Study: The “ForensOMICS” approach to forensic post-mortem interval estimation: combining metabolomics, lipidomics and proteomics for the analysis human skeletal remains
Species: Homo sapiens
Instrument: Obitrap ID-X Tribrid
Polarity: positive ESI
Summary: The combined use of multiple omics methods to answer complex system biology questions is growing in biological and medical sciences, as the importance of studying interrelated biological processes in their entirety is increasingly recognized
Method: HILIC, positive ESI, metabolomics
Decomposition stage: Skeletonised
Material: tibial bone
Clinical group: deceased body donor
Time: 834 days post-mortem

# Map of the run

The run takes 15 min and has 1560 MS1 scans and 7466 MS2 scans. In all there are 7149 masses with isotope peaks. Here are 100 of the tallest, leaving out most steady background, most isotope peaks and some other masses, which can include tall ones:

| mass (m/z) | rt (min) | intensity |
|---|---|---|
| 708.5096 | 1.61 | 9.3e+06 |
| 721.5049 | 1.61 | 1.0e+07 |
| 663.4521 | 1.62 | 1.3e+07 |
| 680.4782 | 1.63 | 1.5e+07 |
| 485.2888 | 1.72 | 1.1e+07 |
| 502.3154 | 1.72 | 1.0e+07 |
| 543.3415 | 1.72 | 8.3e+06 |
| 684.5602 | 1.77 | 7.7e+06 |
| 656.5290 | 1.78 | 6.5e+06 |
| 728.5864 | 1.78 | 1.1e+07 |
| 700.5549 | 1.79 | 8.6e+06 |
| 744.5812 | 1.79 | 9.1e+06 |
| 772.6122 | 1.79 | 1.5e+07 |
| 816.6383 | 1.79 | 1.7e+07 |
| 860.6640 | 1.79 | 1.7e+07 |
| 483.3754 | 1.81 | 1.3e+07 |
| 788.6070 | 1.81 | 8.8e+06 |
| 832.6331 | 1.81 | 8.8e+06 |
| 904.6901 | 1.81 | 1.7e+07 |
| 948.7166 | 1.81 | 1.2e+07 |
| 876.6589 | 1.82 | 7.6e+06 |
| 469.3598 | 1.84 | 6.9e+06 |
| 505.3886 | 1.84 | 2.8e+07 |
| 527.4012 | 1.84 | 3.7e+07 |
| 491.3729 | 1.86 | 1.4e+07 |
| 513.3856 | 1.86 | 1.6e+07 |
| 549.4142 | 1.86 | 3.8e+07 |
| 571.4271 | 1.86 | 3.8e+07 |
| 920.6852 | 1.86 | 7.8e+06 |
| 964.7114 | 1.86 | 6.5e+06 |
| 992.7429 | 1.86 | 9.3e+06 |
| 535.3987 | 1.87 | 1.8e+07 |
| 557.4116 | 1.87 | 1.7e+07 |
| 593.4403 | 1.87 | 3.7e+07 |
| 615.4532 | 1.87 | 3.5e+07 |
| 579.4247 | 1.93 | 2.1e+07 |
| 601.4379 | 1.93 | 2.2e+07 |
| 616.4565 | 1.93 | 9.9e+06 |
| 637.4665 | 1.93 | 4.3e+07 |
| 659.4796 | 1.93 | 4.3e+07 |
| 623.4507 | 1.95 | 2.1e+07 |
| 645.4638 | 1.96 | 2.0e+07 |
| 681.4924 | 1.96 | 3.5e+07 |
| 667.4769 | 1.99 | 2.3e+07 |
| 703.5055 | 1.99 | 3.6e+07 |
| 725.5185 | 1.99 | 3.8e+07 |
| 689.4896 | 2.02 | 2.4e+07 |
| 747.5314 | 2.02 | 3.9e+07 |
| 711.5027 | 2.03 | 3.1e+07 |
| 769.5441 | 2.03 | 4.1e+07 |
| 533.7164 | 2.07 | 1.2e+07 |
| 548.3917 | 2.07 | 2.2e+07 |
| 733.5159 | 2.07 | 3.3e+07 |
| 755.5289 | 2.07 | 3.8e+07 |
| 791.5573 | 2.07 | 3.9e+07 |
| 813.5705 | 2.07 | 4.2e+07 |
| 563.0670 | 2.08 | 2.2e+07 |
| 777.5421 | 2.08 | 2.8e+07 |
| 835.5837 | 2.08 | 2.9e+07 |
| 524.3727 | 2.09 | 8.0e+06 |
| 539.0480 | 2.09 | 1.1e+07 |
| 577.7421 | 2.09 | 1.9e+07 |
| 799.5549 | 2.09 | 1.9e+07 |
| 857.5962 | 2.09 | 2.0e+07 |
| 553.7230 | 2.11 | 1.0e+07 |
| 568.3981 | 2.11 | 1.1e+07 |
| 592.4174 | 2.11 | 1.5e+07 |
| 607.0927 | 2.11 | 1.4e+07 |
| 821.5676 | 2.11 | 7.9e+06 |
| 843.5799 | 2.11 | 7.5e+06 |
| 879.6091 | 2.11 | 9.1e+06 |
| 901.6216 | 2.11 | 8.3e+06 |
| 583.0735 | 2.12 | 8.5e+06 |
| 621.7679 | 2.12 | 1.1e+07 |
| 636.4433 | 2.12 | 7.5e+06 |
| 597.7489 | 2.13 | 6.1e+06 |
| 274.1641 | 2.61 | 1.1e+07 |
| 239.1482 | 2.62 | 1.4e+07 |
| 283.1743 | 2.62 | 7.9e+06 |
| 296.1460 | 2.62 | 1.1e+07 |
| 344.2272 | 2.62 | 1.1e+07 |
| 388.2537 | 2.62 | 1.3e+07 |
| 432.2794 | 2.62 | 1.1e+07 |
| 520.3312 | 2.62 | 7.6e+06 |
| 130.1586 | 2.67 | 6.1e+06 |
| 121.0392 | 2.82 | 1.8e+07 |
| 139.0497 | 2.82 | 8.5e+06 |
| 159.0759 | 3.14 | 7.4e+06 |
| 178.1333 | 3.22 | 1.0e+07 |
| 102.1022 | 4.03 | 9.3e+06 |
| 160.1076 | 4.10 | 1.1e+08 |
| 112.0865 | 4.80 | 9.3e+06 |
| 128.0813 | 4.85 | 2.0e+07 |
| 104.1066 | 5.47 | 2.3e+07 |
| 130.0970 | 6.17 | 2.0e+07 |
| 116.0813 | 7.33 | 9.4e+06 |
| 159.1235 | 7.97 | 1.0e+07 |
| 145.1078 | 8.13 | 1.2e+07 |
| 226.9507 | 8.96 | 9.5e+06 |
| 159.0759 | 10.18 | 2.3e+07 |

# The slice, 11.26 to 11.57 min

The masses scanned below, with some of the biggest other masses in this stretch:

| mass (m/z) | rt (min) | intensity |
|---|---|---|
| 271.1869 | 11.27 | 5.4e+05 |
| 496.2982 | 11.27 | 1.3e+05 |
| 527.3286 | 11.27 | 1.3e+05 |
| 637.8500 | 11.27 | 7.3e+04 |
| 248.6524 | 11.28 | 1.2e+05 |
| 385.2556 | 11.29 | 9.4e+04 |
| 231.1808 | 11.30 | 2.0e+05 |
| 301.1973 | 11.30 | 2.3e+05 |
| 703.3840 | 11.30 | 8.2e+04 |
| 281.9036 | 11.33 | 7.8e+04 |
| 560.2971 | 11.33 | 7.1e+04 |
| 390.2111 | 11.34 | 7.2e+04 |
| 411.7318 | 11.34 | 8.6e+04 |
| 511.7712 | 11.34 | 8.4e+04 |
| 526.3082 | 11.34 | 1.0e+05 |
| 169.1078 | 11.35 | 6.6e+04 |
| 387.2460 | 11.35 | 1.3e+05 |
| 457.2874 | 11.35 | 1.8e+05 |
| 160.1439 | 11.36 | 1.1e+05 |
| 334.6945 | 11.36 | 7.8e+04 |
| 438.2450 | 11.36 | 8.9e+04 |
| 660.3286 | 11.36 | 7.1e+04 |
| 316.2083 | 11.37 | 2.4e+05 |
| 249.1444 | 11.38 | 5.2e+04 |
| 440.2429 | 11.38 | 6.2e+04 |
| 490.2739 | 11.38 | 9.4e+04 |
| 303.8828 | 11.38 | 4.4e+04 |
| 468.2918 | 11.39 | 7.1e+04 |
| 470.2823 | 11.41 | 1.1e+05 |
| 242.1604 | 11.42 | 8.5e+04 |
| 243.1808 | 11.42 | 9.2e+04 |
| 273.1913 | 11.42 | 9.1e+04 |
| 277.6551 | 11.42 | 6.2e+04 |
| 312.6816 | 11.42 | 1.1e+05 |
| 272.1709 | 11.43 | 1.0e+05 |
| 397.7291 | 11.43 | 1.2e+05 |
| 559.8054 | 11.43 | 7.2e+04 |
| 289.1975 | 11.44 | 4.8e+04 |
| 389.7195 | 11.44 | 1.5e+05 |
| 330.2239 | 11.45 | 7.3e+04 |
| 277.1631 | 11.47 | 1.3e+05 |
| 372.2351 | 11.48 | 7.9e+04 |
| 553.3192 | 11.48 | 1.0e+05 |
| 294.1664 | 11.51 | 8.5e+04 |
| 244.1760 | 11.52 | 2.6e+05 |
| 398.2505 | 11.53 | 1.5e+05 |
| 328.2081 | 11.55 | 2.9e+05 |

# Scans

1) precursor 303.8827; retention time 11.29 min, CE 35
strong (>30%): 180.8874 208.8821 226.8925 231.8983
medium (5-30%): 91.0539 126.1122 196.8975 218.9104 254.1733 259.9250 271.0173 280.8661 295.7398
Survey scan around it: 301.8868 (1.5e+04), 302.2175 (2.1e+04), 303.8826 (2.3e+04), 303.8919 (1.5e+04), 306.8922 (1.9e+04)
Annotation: Reads as inorganic or metal-containing ion.

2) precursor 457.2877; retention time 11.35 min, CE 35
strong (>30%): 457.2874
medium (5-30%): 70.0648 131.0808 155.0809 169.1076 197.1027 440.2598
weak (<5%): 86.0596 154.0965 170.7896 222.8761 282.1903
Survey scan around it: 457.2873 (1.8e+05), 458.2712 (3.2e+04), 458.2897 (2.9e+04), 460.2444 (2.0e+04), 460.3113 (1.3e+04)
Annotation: Losses from the precursor: NH3 to 440.2598.

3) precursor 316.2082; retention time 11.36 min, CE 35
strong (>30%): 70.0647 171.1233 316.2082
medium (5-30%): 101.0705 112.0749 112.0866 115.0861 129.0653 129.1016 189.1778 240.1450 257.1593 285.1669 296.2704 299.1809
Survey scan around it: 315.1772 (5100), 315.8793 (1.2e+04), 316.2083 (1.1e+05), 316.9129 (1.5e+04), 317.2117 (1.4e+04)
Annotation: Losses from the precursor: NH3 to 299.1809.

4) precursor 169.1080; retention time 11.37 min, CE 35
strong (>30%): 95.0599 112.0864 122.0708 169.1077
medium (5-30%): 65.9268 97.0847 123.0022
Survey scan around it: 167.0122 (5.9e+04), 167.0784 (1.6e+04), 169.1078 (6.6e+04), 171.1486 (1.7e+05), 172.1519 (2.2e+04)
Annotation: Composition C7H13N4O+; not identified further. Class: Carboxylic acids and derivatives. May be an in-source fragment.
Annotated peaks: 169.1077 precursor; 122.0708 C6H8N3+ (loss of CH5NO); 112.0864 C5H10N3+ (loss of C2H3NO); 95.0599 C5H7N2+ (loss of C2H6N2O)

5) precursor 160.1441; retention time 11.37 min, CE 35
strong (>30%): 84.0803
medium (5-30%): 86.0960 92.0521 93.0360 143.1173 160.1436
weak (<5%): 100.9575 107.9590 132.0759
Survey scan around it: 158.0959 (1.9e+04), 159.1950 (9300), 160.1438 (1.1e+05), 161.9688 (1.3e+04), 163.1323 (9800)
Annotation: Composition C7H18N3O+; not identified further.
Annotated peaks: 160.1436 precursor; 143.1173 C7H15N2O+ (loss of NH3); 86.0960 C5H12N+ (loss of C2H6N2O); 84.0803 C5H10N+ (loss of C2H8N2O)

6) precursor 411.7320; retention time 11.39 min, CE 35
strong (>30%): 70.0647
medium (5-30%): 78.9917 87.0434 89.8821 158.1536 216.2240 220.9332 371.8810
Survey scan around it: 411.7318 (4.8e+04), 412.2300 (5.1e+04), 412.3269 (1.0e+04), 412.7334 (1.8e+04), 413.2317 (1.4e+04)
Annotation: Unassigned. The spectrum may be mixed.

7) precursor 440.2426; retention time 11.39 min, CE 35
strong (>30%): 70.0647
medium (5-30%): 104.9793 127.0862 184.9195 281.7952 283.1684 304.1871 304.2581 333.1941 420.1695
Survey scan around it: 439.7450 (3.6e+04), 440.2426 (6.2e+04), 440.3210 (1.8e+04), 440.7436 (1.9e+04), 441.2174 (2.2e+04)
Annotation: Unknown. The spectrum may be mixed.

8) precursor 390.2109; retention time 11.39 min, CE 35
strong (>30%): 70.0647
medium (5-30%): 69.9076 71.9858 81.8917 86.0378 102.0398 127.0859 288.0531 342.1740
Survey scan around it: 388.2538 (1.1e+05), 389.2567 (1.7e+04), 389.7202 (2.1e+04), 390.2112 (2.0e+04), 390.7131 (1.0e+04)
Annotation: No annotation. The spectrum may be mixed.

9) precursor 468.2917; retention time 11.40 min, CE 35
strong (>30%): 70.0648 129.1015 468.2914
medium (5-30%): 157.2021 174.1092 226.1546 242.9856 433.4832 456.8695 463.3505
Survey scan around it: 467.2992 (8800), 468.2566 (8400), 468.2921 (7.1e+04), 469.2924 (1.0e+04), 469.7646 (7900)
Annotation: Not annotated.

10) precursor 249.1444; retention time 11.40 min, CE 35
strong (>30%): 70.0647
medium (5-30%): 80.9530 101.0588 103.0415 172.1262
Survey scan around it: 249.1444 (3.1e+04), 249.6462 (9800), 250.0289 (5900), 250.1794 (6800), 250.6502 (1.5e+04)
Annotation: No annotation.

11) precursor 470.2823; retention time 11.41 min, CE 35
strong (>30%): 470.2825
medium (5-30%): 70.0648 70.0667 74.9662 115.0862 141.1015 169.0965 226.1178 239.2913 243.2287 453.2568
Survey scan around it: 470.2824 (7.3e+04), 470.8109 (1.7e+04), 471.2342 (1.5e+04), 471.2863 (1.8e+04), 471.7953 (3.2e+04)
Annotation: No confident match or formula.

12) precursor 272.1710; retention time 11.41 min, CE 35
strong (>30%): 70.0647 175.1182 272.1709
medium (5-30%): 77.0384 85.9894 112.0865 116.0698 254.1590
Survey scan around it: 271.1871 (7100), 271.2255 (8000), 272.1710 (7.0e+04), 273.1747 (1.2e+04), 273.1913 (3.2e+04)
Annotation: C11H22N5O3+; most likely C11H21N5O3 as [M+H]+. No structure assigned. Class: Carboxylic acids and derivatives.
Ranked candidates for C11H21N5O3 [M+H]+: NC(N)=NCCCC(N)C(=O)N1CCCC1C(=O)O: 0.40; Prolylarginine, N=C(N)NCCCC(NC(=O)C1CCCN1)C(=O)O: 0.07; not listed: 0.53
Annotated peaks: 272.1709 precursor; 254.1590 C11H20N5O2+ (loss of H2O); 175.1182 C6H15N4O2+ (loss of C5H7NO); 116.0698 C5H10NO2+ (loss of C6H12N4O); 112.0865 C5H10N3+ (loss of C6H12N2O3); 77.0384 C6H5+ (loss of C5H17N5O3); 70.0647 C4H8N+

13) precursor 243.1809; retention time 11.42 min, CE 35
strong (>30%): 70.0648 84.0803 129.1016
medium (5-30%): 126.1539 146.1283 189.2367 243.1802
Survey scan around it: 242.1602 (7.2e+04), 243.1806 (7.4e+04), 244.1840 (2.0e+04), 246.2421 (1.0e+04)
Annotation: Tentative formulas, best first: C11H23N4O2+, score 0.79. If right, neutral C11H22N4O2, [M+H]+. Assuming C11H23N4O2+: assigned ions: 146.1283 C6H16N3O+, 129.1016 C6H13N2O+, 84.0803 C5H10N+, 70.0648 C4H8N+.

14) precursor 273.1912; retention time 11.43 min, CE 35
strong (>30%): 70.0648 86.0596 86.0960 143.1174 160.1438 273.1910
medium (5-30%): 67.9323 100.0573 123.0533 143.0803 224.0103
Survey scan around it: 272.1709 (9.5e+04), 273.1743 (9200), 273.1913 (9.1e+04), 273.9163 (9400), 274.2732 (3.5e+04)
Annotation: Tentative composition C12H25N4O3+. Class: Carboxylic acids and derivatives.
Annotated peaks: 273.1910 precursor; 160.1438 C7H18N3O+ (loss of C5H7NO2); 143.1174 C7H15N2O+ (loss of C5H10N2O2); 143.0803 C6H11N2O2+ (loss of C6H14N2O); 86.0960 C5H12N+ (loss of C7H13N3O3); 86.0596 C4H8NO+ (loss of C8H17N3O2); 70.0648 C4H8N+

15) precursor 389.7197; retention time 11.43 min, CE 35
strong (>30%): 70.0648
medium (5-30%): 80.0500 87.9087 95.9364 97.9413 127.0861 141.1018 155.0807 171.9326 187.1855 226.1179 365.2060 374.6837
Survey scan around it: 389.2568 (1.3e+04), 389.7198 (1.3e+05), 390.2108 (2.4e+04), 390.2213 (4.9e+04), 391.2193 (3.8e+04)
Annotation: Unknown.

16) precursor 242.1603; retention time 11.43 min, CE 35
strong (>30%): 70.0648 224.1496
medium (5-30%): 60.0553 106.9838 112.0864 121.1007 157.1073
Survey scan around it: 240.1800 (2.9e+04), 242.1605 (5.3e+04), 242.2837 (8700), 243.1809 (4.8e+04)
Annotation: Tentative composition C10H20N5O2+.
Ranked candidates for C10H19N5O2 [M+H]+: NC(N)=NCCCC(N)C(=O)N1CCCC1=O (in silico): 0.10; C=C(C)C(=O)NC(=O)C(N)CCCN=C(N)N: 0.07; not listed: 0.83
Annotated peaks: 224.1496 C10H18N5O+ (loss of H2O); 157.1073 C6H13N4O+ (loss of C4H7NO); 112.0864 C5H10N3+ (loss of C5H10N2O2); 70.0648 C4H8N+ (loss of C6H12N4O2)

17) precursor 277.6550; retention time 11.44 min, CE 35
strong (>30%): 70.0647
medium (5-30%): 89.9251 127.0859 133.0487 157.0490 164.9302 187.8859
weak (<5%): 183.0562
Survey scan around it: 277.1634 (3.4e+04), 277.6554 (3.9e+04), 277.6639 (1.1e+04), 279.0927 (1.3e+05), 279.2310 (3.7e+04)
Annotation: Unknown. The spectrum may be mixed.

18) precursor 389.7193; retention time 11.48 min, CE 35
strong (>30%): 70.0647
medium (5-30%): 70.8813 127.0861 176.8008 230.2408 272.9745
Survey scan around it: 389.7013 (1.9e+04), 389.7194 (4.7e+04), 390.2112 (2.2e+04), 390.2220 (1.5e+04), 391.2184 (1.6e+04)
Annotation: Not annotated. The spectrum may be mixed.

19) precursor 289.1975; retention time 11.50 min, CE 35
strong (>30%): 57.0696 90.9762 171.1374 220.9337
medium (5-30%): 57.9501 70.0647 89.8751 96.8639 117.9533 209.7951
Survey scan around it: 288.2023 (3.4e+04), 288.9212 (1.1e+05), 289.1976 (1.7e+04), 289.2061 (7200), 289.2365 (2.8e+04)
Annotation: Tentative composition C11H25N6O3+. Another ion of the same compound would help confirm this. Some main peaks are unassigned, so the spectrum may be mixed. The spectrum may be mixed.

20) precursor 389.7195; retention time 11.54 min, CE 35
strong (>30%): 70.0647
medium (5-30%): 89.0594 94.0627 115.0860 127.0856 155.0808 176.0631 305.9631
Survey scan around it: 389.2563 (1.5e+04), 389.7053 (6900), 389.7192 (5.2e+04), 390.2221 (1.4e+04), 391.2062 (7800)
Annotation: Not annotated.

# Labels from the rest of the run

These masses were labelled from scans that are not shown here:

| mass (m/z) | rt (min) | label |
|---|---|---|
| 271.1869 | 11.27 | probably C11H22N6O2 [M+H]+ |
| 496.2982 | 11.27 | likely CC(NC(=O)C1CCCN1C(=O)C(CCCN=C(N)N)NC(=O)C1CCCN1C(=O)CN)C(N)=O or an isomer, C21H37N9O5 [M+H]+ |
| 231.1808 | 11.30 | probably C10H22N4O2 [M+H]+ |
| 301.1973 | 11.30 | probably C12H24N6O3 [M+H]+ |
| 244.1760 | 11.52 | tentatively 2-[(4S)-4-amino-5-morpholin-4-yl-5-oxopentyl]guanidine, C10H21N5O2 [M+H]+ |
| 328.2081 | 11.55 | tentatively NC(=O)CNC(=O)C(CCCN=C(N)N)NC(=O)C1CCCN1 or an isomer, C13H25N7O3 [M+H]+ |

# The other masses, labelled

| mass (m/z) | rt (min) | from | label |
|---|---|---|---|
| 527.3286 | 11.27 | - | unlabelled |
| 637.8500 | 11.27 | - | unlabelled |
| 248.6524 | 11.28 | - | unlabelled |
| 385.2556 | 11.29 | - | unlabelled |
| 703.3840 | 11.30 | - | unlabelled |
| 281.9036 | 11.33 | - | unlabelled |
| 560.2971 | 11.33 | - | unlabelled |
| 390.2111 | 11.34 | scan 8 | unlabelled |
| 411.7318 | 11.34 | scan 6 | unlabelled |
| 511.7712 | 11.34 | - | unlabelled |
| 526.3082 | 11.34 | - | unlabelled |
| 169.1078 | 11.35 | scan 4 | C7H13N4O+ |
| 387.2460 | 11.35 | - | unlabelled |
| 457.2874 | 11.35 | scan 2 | unlabelled |
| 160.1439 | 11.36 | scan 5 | C7H18N3O+ |
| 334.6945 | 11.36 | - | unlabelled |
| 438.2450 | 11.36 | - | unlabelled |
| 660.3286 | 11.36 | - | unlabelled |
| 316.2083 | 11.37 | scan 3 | unlabelled |
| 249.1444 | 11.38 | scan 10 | unlabelled |
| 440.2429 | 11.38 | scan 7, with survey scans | probably an isotope peak of 439.7449 |
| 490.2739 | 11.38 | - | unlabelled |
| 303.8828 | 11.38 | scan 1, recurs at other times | probably an inorganic or metal-containing ion (perhaps background, or a peak's tail) |
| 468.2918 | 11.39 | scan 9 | unlabelled |
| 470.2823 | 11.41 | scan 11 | unlabelled |
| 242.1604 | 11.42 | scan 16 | tentatively C10H20N5O2+ |
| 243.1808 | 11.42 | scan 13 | unlabelled |
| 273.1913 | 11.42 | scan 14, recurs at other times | tentatively C12H25N4O3+ (perhaps background, or a peak's tail) |
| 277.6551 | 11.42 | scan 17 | unlabelled |
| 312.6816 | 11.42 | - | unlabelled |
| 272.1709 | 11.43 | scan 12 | probably C11H21N5O3 [M+H]+ |
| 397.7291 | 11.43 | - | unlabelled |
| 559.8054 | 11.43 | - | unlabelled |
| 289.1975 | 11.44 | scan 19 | tentatively C11H25N6O3+ (the spectrum may be mixed) |
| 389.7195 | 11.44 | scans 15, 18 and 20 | unlabelled |
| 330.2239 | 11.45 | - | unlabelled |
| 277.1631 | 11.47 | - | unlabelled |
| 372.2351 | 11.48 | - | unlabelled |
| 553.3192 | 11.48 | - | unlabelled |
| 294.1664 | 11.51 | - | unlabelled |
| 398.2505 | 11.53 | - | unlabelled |